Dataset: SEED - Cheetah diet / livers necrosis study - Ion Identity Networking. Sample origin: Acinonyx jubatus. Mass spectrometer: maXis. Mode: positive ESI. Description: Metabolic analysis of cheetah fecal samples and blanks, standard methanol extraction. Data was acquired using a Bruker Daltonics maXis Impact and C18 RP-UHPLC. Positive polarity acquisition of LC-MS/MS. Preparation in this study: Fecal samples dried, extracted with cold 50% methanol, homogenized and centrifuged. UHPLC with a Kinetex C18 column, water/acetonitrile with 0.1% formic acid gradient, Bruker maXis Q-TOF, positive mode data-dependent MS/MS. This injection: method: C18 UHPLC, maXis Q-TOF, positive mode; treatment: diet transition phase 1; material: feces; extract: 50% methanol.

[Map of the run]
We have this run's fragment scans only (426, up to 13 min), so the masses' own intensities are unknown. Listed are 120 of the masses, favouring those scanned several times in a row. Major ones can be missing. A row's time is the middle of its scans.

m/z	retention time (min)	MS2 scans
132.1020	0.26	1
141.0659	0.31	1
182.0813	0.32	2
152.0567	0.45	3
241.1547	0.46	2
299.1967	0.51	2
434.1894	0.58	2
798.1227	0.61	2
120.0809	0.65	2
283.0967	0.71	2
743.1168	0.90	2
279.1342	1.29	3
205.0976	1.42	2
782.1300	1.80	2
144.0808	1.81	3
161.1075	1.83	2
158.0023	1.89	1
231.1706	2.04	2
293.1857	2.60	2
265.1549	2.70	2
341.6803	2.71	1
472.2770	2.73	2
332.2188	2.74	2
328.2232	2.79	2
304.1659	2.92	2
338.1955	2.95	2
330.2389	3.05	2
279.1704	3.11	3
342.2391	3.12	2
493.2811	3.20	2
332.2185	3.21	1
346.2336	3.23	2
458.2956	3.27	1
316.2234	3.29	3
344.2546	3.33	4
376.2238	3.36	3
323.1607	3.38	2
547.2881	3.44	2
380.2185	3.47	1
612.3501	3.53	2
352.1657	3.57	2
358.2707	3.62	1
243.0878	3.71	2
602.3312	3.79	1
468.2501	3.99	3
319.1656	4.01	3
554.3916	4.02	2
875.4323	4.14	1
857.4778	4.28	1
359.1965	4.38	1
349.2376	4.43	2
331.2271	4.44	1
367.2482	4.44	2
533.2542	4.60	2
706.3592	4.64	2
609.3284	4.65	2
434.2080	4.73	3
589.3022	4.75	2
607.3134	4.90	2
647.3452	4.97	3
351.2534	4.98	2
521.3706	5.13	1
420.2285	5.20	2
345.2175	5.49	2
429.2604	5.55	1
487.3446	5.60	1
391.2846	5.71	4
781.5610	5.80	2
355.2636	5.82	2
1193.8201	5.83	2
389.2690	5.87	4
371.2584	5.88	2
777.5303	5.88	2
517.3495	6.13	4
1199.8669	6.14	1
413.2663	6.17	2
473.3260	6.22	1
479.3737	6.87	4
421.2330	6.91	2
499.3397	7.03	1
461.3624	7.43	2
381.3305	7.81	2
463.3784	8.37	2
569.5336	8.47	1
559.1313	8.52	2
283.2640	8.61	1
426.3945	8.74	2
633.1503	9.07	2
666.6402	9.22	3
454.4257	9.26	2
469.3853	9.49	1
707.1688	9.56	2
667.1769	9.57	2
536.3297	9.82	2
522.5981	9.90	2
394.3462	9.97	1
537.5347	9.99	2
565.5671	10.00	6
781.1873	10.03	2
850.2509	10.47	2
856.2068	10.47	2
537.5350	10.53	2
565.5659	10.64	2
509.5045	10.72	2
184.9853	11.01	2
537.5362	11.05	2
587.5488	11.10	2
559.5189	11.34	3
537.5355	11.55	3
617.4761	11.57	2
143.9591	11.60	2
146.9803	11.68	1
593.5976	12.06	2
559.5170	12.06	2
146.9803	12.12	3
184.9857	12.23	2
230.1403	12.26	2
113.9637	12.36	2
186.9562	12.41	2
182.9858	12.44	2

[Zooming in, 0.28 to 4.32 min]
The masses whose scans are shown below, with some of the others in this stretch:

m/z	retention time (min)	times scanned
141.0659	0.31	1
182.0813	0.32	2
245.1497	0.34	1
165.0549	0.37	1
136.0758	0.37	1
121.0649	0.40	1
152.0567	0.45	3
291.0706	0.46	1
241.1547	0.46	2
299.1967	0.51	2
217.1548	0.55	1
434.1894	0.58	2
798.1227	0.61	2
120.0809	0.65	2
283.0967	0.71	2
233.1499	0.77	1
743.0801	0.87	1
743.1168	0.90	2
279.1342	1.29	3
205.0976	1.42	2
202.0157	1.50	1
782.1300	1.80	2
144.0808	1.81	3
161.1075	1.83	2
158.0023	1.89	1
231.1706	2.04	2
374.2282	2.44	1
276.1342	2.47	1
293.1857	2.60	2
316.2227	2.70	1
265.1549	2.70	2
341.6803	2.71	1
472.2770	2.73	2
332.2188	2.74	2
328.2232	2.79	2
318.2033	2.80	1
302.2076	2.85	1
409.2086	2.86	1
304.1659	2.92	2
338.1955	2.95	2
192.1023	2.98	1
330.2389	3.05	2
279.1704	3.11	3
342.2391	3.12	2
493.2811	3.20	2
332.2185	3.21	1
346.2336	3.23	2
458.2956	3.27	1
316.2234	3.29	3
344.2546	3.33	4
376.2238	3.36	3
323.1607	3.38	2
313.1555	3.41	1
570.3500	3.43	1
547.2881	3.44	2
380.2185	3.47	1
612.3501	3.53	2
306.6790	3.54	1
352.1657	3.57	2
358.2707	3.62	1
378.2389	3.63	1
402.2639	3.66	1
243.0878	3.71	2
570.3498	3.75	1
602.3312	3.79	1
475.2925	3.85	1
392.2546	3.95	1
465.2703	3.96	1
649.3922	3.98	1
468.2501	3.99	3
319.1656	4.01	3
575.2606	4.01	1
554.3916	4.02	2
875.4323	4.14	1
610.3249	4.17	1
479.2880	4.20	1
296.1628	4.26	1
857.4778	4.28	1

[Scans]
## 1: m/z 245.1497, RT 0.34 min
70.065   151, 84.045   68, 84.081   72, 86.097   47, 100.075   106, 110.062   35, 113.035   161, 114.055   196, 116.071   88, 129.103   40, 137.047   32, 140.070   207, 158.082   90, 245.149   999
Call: The ion is C11H21N2O4+.
Peaks: 245.149: precursor | 158.082: C7H12NO3+ loss of C4H9NO | 140.070: C7H10NO2+ | 129.103: C6H13N2O+ | 116.071: C5H10NO2+ | 114.055: C5H8NO2+ | 113.035: C4H5N2O2+ | 100.075: C5H10NO+ | 86.097: C5H12N+ | 84.081: C5H10N+ | 84.045: C4H6NO+ | 70.065: C4H8N+

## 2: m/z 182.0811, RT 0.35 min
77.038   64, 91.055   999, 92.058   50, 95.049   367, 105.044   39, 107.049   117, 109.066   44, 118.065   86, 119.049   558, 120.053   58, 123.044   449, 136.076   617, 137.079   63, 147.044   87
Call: Putatively Tyrosine (C9H11NO3, [M+H]+): NC(Cc1ccc(O)cc1)C(=O)O.
Peaks: 147.044: C9H7O2+ loss of H2O + NH3 | 136.076: C8H10NO+ tyrosine immonium | 123.044: C7H7O2+ loss of C2H5NO | 119.049: C8H7O+ loss of CH5NO2 | 118.065: C8H8N+ loss of CH2O2 + H2O | 109.066: C7H9O+ (*Cc1ccc(O)cc1) | 107.049: C7H7O+ hydroxybenzyl | 95.049: C6H7O+ (*c1ccc(O)cc1) | 91.055: C7H7+ benzyl/tropylium | 77.038: C6H5+ phenyl

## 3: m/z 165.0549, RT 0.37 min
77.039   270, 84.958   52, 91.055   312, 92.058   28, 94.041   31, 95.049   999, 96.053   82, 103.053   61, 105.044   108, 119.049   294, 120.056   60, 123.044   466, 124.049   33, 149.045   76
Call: Elutes with scan 2, and the two masses fit one molecule, C9H11NO3, as [M+H]+ there and [M+H-NH3]+ here. That would make the ion C9H9O3+.
Peaks: 123.044: C7H7O2+ loss of C2H2O | 119.049: C8H7O+ loss of CH2O2 | 95.049: C6H7O+ loss of C3H2O2 | 91.055: C7H7+ loss of C2H2O3 | 77.039: C6H5+ loss of C3H4O3

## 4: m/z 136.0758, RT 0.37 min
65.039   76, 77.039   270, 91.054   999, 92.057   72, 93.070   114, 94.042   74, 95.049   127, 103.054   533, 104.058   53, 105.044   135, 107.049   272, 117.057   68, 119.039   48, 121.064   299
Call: The ion is C8H10NO+. May be an in-source fragment.
Peaks: 107.049: C7H7O+ loss of CH3N | 95.049: C6H7O+ loss of C2H3N | 93.070: C7H9+ loss of HNCO | 91.054: C7H7+ loss of CH3NO | 77.039: C6H5+ loss of C2H5NO | 65.039: C5H5+ loss of C3H5NO

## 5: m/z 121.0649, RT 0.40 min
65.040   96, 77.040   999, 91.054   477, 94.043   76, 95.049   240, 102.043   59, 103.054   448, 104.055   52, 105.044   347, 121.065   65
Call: The ion is C8H9O+. May be an in-source fragment.
Peaks: 121.065: precursor | 103.054: C8H7+ loss of H2O | 95.049: C6H7O+ loss of C2H2 | 91.054: C7H7+ loss of CH2O | 77.040: C6H5+ loss of C2H4O

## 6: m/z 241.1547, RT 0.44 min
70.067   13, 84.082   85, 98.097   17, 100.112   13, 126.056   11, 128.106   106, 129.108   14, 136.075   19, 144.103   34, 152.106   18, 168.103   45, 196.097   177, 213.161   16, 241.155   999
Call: The ion is C12H21N2O3+.
Peaks: 241.155: precursor | 213.161: C11H21N2O2+ loss of CO | 196.097: C10H14NO3+ loss of C2H7N | 168.103: C9H14NO2+ loss of C3H7NO | 152.106: C9H14NO+ loss of C3H7NO2 | 144.103: C7H14NO2+ loss of C5H7NO | 136.075: C8H10NO+ | 128.106: C7H14NO+ | 126.056: C6H8NO2+ | 100.112: C6H14N+ | 98.097: C6H12N+ | 84.082: C5H10N+

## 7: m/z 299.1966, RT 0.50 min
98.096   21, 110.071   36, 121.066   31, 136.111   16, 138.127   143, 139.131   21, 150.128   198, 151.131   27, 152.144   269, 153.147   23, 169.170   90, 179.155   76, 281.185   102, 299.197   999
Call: C15H27N2O4+; most likely C15H26N2O4 as [M+H]+. No structure assigned.
Structure candidates for C15H26N2O4 [M+H]+, most likely first: O=C(O)CCC(O)C(=O)NCC1CCCN2CCCCC12 (in silico): 16% | O=C(CC(O)CO)C(=O)NCC1CCCN2CCCCC12 (in silico): 3% | other: 81%
Peaks: 299.197: precursor | 281.185: C15H25N2O3+ loss of H2O | 179.155: C11H19N2+ | 169.170: C10H21N2+ | 152.144: C10H18N+ | 150.128: C10H16N+ | 138.127: C9H16N+ | 121.066: C8H9O+ | 98.096: C6H12N+

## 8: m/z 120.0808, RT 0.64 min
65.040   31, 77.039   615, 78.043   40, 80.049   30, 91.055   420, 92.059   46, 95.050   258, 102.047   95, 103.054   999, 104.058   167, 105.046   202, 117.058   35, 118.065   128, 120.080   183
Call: The ion is C8H10N+.
Peaks: 120.080: precursor | 103.054: C8H7+ loss of NH3 | 91.055: C7H7+ loss of CH3N | 77.039: C6H5+ loss of C2H5N

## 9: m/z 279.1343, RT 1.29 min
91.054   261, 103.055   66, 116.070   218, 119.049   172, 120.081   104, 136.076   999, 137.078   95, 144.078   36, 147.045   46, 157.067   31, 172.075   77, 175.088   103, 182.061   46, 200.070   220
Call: tyrosyl-proline, NC(Cc1ccc(O)cc1)C(=O)N1CCCC1C(=O)O or a close isomer (C14H18N2O4, [M+H]+). Class: Carboxylic acids and derivatives.
Peaks: 200.070: C12H10NO2+ | 147.045: C9H7O2+ | 136.076: C8H10NO+ | 120.081: C8H10N+ | 119.049: C8H7O+ | 116.070: C5H10NO2+ | 103.055: C8H7+ | 91.054: C7H7+

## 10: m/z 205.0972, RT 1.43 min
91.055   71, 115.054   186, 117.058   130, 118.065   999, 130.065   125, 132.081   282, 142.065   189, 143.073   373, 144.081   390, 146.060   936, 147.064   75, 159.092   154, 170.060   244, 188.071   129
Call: Neutral formula C11H12N2O2 ([M+H]+); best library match Tryptophan, SMILES NC(Cc1c[nH]c2ccccc12)C(=O)O.
Peaks: 188.071: C11H10NO2+ loss of NH3 | 170.060: C11H8NO+ loss of H2O + NH3 | 159.092: C10H11N2+ tryptophan immonium | 146.060: C9H8NO+ loss of C2H5NO | 144.081: C10H10N+ loss of CH3NO2 | 143.073: C10H9N+• | 142.065: C10H8N+ loss of CH5NO2 | 132.081: C9H10N+ (*Cc1c[nH]c2ccccc12) | 130.065: C9H8N+ indolylmethyl (quinolinium) | 118.065: C8H8N+ (*c1c[nH]c2ccccc12) | 117.058: C8H7N+• | 115.054: C9H7+ loss of C2H6N2O2 | 91.055: C7H7+

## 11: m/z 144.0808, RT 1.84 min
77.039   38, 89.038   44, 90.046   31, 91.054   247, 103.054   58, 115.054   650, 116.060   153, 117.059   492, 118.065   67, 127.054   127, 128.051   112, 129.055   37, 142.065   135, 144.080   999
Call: The ion is C10H10N+. Class: Indoles and derivatives.
Peaks: 144.080: precursor | 127.054: C10H7+ loss of NH3 | 115.054: C9H7+ loss of CH3N | 103.054: C8H7+ loss of C2H3N | 91.054: C7H7+ loss of C3H3N | 89.038: C7H5+ loss of C3H5N | 77.039: C6H5+ loss of C4H5N

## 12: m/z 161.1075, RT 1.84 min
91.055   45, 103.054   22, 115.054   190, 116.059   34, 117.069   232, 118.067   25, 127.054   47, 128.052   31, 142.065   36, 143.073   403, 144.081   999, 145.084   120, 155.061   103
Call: [M+H]+ of C10H12N2, probably Tryptamine, NCCc1c[nH]c2ccccc12. Class: Indoles and derivatives.
Structure candidates for C10H12N2 [M+H]+, most likely first: Tryptamine, NCCc1c[nH]c2ccccc12: 83% | other: 17%
Peaks: 144.081: C10H10N+ loss of NH3 | 143.073: C10H9N+• | 115.054: C9H7+ loss of CH6N2 | 91.055: C7H7+ loss of C3H6N2

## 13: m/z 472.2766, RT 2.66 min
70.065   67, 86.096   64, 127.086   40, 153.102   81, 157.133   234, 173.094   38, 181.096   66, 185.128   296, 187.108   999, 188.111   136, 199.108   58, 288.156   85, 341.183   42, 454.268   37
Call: C21H38N5O7+; most likely C21H37N5O7 as [M+H]+. No structure assigned. Class: Polypeptides.
Structure candidates for C21H37N5O7 [M+H]+, most likely first: CC(C)CC(N)C(=O)NC(C)C(=O)NC(C(=O)N1CCCC1C(=O)NC(C)C(=O)O)C(C)O (in silico): 8% | CCC(C)C(N)C(=O)NC(C)C(=O)NC(C(=O)N1CCCC1C(=O)NC(C)C(=O)O)C(C)O (in silico): 3% | other: 89%
Peaks: 341.183: C15H25N4O5+ | 288.156: C12H22N3O5+ | 199.108: C9H15N2O3+ | 187.108: C8H15N2O3+ | 185.128: C9H17N2O2+ | 157.133: C8H17N2O+ | 153.102: C8H13N2O+ | 127.086: C6H11N2O+ | 86.096: C5H12N+ | 70.065: C4H8N+

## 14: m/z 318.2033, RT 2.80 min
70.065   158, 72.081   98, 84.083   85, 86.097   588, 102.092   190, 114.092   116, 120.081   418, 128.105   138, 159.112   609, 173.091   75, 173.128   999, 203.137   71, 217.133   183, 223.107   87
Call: C14H28N3O5+; most likely C14H27N3O5 as [M+H]+. No structure assigned.
Structure candidates for C14H27N3O5 [M+H]+, most likely first: Ser-Leu-Val, CC(C)CC(NC(=O)C(N)CO)C(=O)NC(C(=O)O)C(C)C: 4% | Ser-Val-Ile, CCC(C)C(NC(=O)C(NC(=O)C(N)CO)C(C)C)C(=O)O: 3% | Ser-Val-Leu, CC(C)CC(NC(=O)C(NC(=O)C(N)CO)C(C)C)C(=O)O: 3% | other: 90%
Peaks: 217.133: C13H17N2O+ | 173.128: C8H17N2O2+ | 159.112: C7H15N2O2+ | 120.081: C8H10N+ | 114.092: C6H12NO+ | 102.092: C5H12NO+ | 86.097: C5H12N+ | 72.081: C4H10N+ | 70.065: C4H8N+

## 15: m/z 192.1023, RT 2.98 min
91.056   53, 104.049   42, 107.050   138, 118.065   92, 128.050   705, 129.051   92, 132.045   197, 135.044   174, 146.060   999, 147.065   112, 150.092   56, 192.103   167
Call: The ion is C11H14NO2+.
Peaks: 192.103: precursor | 150.092: C9H12NO+ loss of C2H2O | 146.060: C9H8NO+ loss of C2H6O | 135.044: C8H7O2+ loss of C3H7N | 132.045: C8H6NO+ loss of C3H8O | 128.050: C9H6N+ | 118.065: C8H8N+ loss of C3H6O2 | 107.050: C7H7O+ loss of C4H7NO | 104.049: C7H6N+ loss of C4H8O2

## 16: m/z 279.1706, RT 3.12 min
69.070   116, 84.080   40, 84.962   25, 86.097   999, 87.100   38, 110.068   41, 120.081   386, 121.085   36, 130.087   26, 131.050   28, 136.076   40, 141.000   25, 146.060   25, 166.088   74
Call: C15H22N2O3, seen as [M+H]+. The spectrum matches H-Leu-Phe-OH, CC(C)CC(N)C(=O)NC(Cc1ccccc1)C(=O)O (MSI level 2). Isomers are not excluded.
Peaks: 136.076: C8H10NO+ | 130.087: C6H12NO2+ | 120.081: C8H10N+ | 86.097: C5H12N+ | 84.080: C5H10N+ | 69.070: C5H9+

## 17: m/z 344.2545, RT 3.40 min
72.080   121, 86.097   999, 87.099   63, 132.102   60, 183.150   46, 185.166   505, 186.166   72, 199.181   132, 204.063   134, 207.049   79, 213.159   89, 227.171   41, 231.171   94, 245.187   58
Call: Tentatively Val-Leu-Ile, CCC(C)C(NC(=O)C(CC(C)C)NC(=O)C(N)C(C)C)C(=O)O or a related isomer (C17H33N3O4, [M+H]+).
Peaks: 245.187: C12H25N2O3+ loss of C5H9NO | 231.171: C11H23N2O3+ | 213.159: C11H21N2O2+ | 199.181: C11H23N2O+ | 185.166: C10H21N2O+ | 183.150: C10H19N2O+ | 132.102: C6H14NO2+ | 86.097: C5H12N+ | 72.080: C4H10N+

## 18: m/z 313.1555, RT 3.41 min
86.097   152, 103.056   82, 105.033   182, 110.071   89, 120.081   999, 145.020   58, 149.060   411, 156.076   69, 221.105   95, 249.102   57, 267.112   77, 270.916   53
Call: Tentatively Phe-Phe, NC(Cc1ccccc1)C(=O)NC(Cc1ccccc1)C(=O)O or a related isomer (C18H20N2O3, [M+H]+). Class: Carboxylic acids and derivatives.
Peaks: 249.102: C16H13N2O+ | 149.060: C9H9O2+ | 120.081: C8H10N+ | 105.033: C7H5O+ | 86.097: C5H12N+

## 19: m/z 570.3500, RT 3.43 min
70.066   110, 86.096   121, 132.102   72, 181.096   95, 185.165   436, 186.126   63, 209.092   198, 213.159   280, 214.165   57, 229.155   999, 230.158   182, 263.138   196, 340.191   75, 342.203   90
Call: Best ion formula, uncertain: C27H48N5O8+. A better scan would help confirm this.
Peaks: 342.203: C16H28N3O5+ | 263.138: C12H17N5O2+• | 229.155: C11H21N2O3+ | 213.159: C11H21N2O2+ | 209.092: C10H13N2O3+ | 185.165: C10H21N2O+ | 132.102: C6H14NO2+ | 86.096: C5H12N+ | 70.066: C4H8N+

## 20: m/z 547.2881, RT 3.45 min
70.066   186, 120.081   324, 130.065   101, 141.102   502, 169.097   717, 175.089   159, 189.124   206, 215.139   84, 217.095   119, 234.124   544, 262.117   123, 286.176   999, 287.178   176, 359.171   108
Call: C26H39N6O7+; most likely C26H38N6O7 as [M+H]+. No structure assigned.
Structure candidates for C26H38N6O7 [M+H]+, most likely first: CC(NC(=O)C1CCCN1C(=O)C(Cc1ccccc1)NC(=O)C(N)CC(N)=O)C(=O)NC(C(=O)O)C(C)C (in silico): 23% | other: 77%
Peaks: 359.171: C18H23N4O4+ | 286.176: C13H24N3O4+ | 234.124: C12H16N3O2+ | 215.139: C10H19N2O3+ | 189.124: C8H17N2O3+ | 169.097: C8H13N2O2+ | 141.102: C7H13N2O+ | 130.065: C9H8N+ | 120.081: C8H10N+ | 70.066: C4H8N+

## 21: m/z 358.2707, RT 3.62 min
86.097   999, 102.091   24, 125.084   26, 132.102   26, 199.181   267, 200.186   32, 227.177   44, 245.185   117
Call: C18H36N3O4+; most likely C18H35N3O4 as [M+H]+. No structure assigned.
Structure candidates for C18H35N3O4 [M+H]+, most likely first: Leu-leu-leu, CC(C)CC(N)C(=O)NC(CC(C)C)C(=O)NC(CC(C)C)C(=O)O: 15% | Ile-Ile-Ile, CCC(C)C(N)C(=O)NC(C(=O)NC(C(=O)O)C(C)CC)C(C)CC: 4% | other: 81%
Peaks: 245.185: C12H25N2O3+ | 199.181: C11H23N2O+ | 86.097: C5H12N+

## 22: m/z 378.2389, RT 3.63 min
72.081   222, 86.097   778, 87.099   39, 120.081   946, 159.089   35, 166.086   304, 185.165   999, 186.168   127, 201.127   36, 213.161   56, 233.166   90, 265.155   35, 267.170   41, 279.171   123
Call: C20H32N3O4+; most likely C20H31N3O4 as [M+H]+. No structure assigned. Class: Polypeptides.
Structure candidates for C20H31N3O4 [M+H]+, most likely first: Val-Leu-Phe, CC(C)CC(NC(=O)C(N)C(C)C)C(=O)NC(Cc1ccccc1)C(=O)O: 19% | Val-Ile-Phe, CCC(C)C(NC(=O)C(N)C(C)C)C(=O)NC(Cc1ccccc1)C(=O)O: 8% | other: 73%
Peaks: 279.171: C15H23N2O3+ loss of C5H9NO | 267.170: C14H23N2O3+ | 233.166: C14H21N2O+ | 213.161: C11H21N2O2+ | 185.165: C10H21N2O+ | 166.086: C9H12NO2+ | 120.081: C8H10N+ | 86.097: C5H12N+ | 72.081: C4H10N+

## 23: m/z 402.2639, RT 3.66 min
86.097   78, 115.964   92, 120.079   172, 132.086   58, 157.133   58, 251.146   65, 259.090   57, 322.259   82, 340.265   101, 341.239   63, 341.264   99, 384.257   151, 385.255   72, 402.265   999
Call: Best ion formula, uncertain: C24H36NO4+. A better scan would help confirm this.

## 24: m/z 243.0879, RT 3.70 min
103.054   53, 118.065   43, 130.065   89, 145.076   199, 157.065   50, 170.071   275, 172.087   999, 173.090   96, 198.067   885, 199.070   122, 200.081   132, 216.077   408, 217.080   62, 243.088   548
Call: C12H10N4O2, seen as [M+H]+. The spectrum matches lumichrome, O=c1[nH]c(=O)[nH]c2nc3cc(C)c(C)cc3nc12 (MSI level 2). Class: Organoheterocyclic compounds > Pteridines and derivatives.
Peaks: 243.088: precursor | 216.077: C11H10N3O2+ loss of HCN | 200.081: C11H10N3O+ loss of HNCO | 198.067: C11H8N3O+ loss of CH3NO | 172.087: C10H10N3+ loss of C2HNO2 | 170.071: C10H8N3+ loss of C2H3NO2 | 145.076: C9H9N2+ loss of C3H2N2O2 | 130.065: C9H8N+ | 118.065: C8H8N+ | 103.054: C8H7+

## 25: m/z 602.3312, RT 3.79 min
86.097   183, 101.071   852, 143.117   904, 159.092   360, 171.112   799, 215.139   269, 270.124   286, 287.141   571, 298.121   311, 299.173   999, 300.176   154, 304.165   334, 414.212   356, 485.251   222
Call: C29H44N7O7+; most likely C29H43N7O7 as [M+H]+. No structure assigned.
Structure candidates for C29H43N7O7 [M+H]+, most likely first: CC(C)CC(NC(=O)CN)C(=O)NC(CCC(N)=O)C(=O)NC(Cc1c[nH]c2ccccc12)C(=O)NC(C(=O)O)C(C)C (in silico): 7% | CCC(C)C(NC(=O)CN)C(=O)NC(CCC(N)=O)C(=O)NC(Cc1c[nH]c2ccccc12)C(=O)NC(C(=O)O)C(C)C (in silico): 5% | other: 88%
Peaks: 485.251: C24H33N6O5+ | 414.212: C18H30N4O7+• | 304.165: C16H22N3O3+ | 287.141: C19H17N3+• | 270.124: C15H16N3O2+ | 215.139: C10H19N2O3+ | 159.092: C10H11N2+ | 143.117: C7H15N2O+ | 101.071: C4H9N2O+ | 86.097: C5H12N+

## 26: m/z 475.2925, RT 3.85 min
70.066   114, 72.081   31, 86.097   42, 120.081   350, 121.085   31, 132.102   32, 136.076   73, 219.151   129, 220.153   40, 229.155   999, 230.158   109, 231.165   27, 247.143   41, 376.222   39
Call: C25H39N4O5+; most likely C25H38N4O5 as [M+H]+. No structure assigned.
Structure candidates for C25H38N4O5 [M+H]+, most likely first: CCC(C)C(NC(=O)C1CCCN1C(=O)C(Cc1ccccc1)NC(=O)C(N)C(C)C)C(=O)O (in silico): 12% | CC(C)CC(NC(=O)C1CCCN1C(=O)C(Cc1ccccc1)NC(=O)C(N)C(C)C)C(=O)O (in silico): 5% | other: 83%
Peaks: 247.143: C14H19N2O2+ | 229.155: C11H21N2O3+ | 136.076: C8H10NO+ | 120.081: C8H10N+ | 86.097: C5H12N+ | 70.066: C4H8N+

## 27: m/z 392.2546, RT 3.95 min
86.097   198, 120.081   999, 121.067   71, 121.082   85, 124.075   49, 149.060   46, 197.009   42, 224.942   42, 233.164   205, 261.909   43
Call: Tentatively Phe-Leu-Ile, CCC(C)C(NC(=O)C(CC(C)C)NC(=O)C(N)Cc1ccccc1)C(=O)O or a related isomer (C21H33N3O4, [M+H]+). Class: Polypeptides.
Peaks: 233.164: C14H21N2O+ | 149.060: C9H9O2+ | 124.075: C7H10NO+ | 120.081: C8H10N+ | 86.097: C5H12N+

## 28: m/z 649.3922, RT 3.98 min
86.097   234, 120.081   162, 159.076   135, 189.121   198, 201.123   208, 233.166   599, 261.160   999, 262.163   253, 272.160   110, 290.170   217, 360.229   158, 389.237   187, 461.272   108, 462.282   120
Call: C32H53N6O8+; most likely C32H52N6O8 as [M+H]+. No structure assigned. Class: Polypeptides.
Peaks: 462.282: C21H40N3O8+ | 461.272: C19H37N6O7+ | 389.237: C12H33N6O8+ | 360.229: C20H30N3O3+ | 272.160: C10H20N6O3+• | 261.160: C15H21N2O2+ | 201.123: C9H17N2O3+ | 159.076: C6H11N2O3+ | 120.081: C8H10N+ | 86.097: C5H12N+

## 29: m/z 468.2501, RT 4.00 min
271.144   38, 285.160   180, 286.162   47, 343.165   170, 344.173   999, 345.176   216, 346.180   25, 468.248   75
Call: Best ion formula, uncertain: C26H34N3O5+. May be an in-source fragment.
Peaks: 468.248: precursor | 344.173: C19H24N2O4+• | 343.165: C19H23N2O4+ | 285.160: C17H21N2O2+

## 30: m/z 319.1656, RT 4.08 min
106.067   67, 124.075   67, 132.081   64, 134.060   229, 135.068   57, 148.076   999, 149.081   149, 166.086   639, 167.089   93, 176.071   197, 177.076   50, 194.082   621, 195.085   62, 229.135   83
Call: C17H23N2O4+; most likely C17H22N2O4 as [M+H]+. No structure assigned.
Peaks: 194.082: C10H12NO3+ | 176.071: C10H10NO2+ | 166.086: C9H12NO2+ | 148.076: C9H10NO+ | 134.060: C8H8NO+ | 132.081: C9H10N+ | 124.075: C7H10NO+

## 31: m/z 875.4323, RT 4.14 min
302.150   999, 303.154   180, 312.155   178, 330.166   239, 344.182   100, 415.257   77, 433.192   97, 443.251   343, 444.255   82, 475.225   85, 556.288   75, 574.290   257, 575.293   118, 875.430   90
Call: Best ion formula, uncertain: C41H63N8O11S+.
Peaks: 875.430: precursor | 415.257: C20H31N8O2+ | 330.166: C14H24N3O6+ | 312.155: C14H22N3O5+

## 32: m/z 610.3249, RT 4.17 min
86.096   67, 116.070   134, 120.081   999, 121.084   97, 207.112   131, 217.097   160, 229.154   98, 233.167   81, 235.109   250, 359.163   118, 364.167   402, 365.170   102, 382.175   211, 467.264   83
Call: C32H44N5O7+; most likely C32H43N5O7 as [M+H]+. No structure assigned. Class: Polypeptides.
Structure candidates for C32H43N5O7 [M+H]+, most likely first: CC(C)CC(NC(=O)C(Cc1ccccc1)NC(=O)C(CO)NC(=O)C(N)Cc1ccccc1)C(=O)N1CCCC1C(=O)O (in silico): 14% | CCC(C)C(NC(=O)C(Cc1ccccc1)NC(=O)C(CO)NC(=O)C(N)Cc1ccccc1)C(=O)N1CCCC1C(=O)O (in silico): 10% | other: 76%
Peaks: 467.264: C26H35N4O4+ | 382.175: C21H24N3O4+ | 364.167: C21H22N3O3+ | 359.163: C22H21N3O2+• | 229.154: C11H21N2O3+ | 217.097: C12H13N2O2+ | 207.112: C11H15N2O2+ | 120.081: C8H10N+ | 86.096: C5H12N+

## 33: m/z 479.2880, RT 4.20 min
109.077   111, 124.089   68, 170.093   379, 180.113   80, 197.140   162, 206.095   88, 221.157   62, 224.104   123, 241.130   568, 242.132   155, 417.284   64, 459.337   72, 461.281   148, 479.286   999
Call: Best ion formula, uncertain: C24H39N4O6+.
Peaks: 479.286: precursor | 241.130: C10H17N4O3+ | 224.104: C10H14N3O3+ | 197.140: C9H17N4O+ | 180.113: C9H14N3O+ | 170.093: C7H12N3O2+ | 109.077: C6H9N2+

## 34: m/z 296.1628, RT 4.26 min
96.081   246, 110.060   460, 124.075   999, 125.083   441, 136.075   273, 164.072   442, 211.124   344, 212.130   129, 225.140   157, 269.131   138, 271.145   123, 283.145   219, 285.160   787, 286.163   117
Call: Small ions: 124.075 C7H10NO+, 110.060 C6H8NO+, 96.081 C6H10N+. Formula: undetermined. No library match.

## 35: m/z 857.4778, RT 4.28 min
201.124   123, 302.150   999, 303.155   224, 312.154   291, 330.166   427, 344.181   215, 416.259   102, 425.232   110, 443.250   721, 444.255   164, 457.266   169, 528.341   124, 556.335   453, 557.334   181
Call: Best ion formula, uncertain: C42H65N8O11+.
Peaks: 556.335: C26H46N5O8+ | 425.232: C26H33O5+ | 416.259: C28H34NO2+ | 330.166: C14H24N3O6+ | 312.154: C12H20N6O4+• | 302.150: C16H20N3O3+ | 201.124: C9H17N2O3+

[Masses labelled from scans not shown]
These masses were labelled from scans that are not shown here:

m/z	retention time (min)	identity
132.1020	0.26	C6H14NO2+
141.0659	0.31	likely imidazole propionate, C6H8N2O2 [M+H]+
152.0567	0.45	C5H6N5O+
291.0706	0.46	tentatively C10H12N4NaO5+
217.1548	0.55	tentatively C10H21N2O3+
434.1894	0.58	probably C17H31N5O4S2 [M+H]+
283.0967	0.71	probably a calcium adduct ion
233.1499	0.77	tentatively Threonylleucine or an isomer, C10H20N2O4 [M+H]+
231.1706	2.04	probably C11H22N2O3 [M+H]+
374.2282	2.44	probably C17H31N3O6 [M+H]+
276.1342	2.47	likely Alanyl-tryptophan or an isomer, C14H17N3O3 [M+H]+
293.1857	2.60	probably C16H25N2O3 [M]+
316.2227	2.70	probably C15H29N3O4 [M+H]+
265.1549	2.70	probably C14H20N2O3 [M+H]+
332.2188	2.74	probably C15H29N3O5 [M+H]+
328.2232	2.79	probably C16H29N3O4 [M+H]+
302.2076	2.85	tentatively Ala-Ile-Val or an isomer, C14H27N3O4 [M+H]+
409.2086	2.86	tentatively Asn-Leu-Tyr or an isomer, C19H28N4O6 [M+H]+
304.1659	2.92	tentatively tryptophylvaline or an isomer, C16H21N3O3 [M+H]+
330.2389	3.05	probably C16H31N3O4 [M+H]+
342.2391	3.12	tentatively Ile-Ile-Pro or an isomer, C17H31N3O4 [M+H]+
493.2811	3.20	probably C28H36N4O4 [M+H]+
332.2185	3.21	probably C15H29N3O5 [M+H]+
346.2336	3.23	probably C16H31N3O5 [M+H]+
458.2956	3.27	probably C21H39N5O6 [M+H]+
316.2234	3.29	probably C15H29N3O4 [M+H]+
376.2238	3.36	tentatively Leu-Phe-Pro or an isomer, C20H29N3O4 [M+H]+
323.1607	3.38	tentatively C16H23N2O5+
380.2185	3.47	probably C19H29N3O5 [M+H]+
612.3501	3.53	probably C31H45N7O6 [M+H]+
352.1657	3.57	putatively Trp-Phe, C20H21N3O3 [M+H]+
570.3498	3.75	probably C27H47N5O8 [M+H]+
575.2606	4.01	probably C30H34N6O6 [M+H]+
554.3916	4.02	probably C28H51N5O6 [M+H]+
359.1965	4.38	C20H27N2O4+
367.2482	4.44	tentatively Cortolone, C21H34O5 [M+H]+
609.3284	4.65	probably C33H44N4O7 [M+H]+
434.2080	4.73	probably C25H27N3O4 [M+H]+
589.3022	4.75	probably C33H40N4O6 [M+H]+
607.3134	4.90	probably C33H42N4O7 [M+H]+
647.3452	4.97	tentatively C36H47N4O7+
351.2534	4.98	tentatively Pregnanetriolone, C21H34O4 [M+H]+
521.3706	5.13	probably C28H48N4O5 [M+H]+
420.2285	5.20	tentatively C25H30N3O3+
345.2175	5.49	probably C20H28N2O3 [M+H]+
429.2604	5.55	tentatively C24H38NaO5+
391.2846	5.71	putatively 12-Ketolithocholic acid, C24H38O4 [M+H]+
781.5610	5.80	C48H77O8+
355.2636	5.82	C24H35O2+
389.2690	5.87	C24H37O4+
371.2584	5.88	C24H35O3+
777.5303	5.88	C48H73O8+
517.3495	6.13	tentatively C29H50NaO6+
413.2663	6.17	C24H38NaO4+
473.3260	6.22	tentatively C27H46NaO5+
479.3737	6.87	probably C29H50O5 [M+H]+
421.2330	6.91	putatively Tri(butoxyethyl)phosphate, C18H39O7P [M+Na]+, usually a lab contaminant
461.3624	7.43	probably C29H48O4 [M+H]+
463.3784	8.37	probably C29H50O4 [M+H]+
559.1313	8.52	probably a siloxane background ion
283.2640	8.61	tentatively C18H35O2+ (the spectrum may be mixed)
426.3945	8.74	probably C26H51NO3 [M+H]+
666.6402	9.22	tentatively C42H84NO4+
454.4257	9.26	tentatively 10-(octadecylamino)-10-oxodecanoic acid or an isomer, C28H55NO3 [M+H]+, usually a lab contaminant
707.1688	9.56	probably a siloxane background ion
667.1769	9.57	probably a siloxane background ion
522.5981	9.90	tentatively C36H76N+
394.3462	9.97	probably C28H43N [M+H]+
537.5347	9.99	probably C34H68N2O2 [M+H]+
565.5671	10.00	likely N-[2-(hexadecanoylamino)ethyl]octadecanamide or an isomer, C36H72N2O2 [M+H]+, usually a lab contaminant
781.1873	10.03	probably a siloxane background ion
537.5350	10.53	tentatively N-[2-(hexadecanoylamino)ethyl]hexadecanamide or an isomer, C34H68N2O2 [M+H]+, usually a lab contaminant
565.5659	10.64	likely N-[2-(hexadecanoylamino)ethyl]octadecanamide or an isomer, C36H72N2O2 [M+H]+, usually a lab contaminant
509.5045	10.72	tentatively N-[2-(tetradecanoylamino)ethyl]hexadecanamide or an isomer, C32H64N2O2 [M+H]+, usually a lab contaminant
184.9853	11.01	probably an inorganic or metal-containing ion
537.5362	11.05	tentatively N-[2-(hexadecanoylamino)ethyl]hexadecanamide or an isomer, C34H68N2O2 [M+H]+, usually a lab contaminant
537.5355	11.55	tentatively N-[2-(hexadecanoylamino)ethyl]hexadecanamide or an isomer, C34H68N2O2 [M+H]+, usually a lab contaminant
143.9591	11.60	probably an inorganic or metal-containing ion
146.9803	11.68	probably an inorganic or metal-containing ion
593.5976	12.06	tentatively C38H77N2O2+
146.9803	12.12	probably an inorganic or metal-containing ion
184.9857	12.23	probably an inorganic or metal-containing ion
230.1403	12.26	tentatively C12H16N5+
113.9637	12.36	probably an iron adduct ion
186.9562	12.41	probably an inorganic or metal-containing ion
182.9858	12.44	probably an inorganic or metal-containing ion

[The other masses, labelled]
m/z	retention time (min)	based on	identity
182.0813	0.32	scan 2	putatively Tyrosine, C9H11NO3 [M+H]+
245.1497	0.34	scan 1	C11H21N2O4+
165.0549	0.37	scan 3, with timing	probably [M+H-NH3]+ of the molecule that gives 182.0813 (putatively Tyrosine)
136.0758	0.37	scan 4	C8H10NO+
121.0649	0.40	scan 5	probably C8H9O+
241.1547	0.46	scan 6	C12H21N2O3+
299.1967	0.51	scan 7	probably C15H26N2O4 [M+H]+
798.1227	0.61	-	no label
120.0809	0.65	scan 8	C8H10N+
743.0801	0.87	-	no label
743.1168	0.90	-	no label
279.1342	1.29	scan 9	tyrosyl-proline or an isomer, C14H18N2O4 [M+H]+
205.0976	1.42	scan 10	putatively Tryptophan, C11H12N2O2 [M+H]+
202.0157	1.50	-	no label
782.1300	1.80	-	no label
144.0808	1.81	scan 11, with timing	probably [M+H-NH3]+ of the molecule that gives 161.1075 (likely Tryptamine)
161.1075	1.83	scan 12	likely Tryptamine, C10H12N2 [M+H]+
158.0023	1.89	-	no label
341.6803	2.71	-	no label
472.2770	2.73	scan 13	probably C21H37N5O7 [M+H]+
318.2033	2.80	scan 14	probably C14H27N3O5 [M+H]+
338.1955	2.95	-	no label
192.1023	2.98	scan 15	C11H14NO2+
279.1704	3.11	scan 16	putatively H-Leu-Phe-OH or an isomer, C15H22N2O3 [M+H]+
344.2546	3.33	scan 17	tentatively Val-Leu-Ile or an isomer, C17H33N3O4 [M+H]+
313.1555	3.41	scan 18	tentatively Phe-Phe or an isomer, C18H20N2O3 [M+H]+
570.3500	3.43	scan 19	tentatively C27H48N5O8+
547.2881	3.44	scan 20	probably C26H38N6O7 [M+H]+
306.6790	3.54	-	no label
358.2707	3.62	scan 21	probably C18H35N3O4 [M+H]+
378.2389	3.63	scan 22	probably C20H31N3O4 [M+H]+
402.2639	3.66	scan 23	tentatively C24H36NO4+
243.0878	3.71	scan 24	putatively lumichrome, C12H10N4O2 [M+H]+
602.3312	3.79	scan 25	probably C29H43N7O7 [M+H]+
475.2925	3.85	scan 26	probably C25H38N4O5 [M+H]+
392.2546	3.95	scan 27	tentatively Phe-Leu-Ile or an isomer, C21H33N3O4 [M+H]+
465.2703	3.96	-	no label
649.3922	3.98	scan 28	probably C32H52N6O8 [M+H]+
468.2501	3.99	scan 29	tentatively C26H34N3O5+
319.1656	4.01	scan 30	probably C17H22N2O4 [M+H]+
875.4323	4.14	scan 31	tentatively C41H63N8O11S+
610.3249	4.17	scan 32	probably C32H43N5O7 [M+H]+
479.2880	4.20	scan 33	tentatively C24H39N4O6+
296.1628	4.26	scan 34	no label
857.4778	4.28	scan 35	tentatively C42H65N8O11+
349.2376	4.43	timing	probably [M+H-H2O]+ of the molecule that gives 367.2482 (tentatively Cortolone)
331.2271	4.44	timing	probably [M+H-2H2O]+ of the molecule that gives 367.2482 (tentatively Cortolone)
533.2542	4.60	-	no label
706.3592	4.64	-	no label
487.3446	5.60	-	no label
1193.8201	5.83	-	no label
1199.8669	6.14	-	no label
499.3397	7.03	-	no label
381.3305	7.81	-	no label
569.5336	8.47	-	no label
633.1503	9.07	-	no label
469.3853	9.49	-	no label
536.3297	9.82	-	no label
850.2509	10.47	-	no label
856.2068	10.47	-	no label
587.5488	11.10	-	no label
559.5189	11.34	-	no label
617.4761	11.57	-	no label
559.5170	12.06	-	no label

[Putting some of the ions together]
- At 0.32 min, 2 masses probably come from one molecule, putatively Tyrosine (C9H11NO3): 182.0813 [M+H]+ and 165.0549 [M+H-NH3]+.
- At 1.83 min, 2 masses probably come from one molecule, likely Tryptamine (C10H12N2): 161.1075 [M+H]+ and 144.0808 [M+H-NH3]+.
- At 4.44 min, 3 masses probably come from one molecule, tentatively Cortolone (C21H34O5): 367.2482 [M+H]+, 349.2376 [M+H-H2O]+ and 331.2271 [M+H-2H2O]+.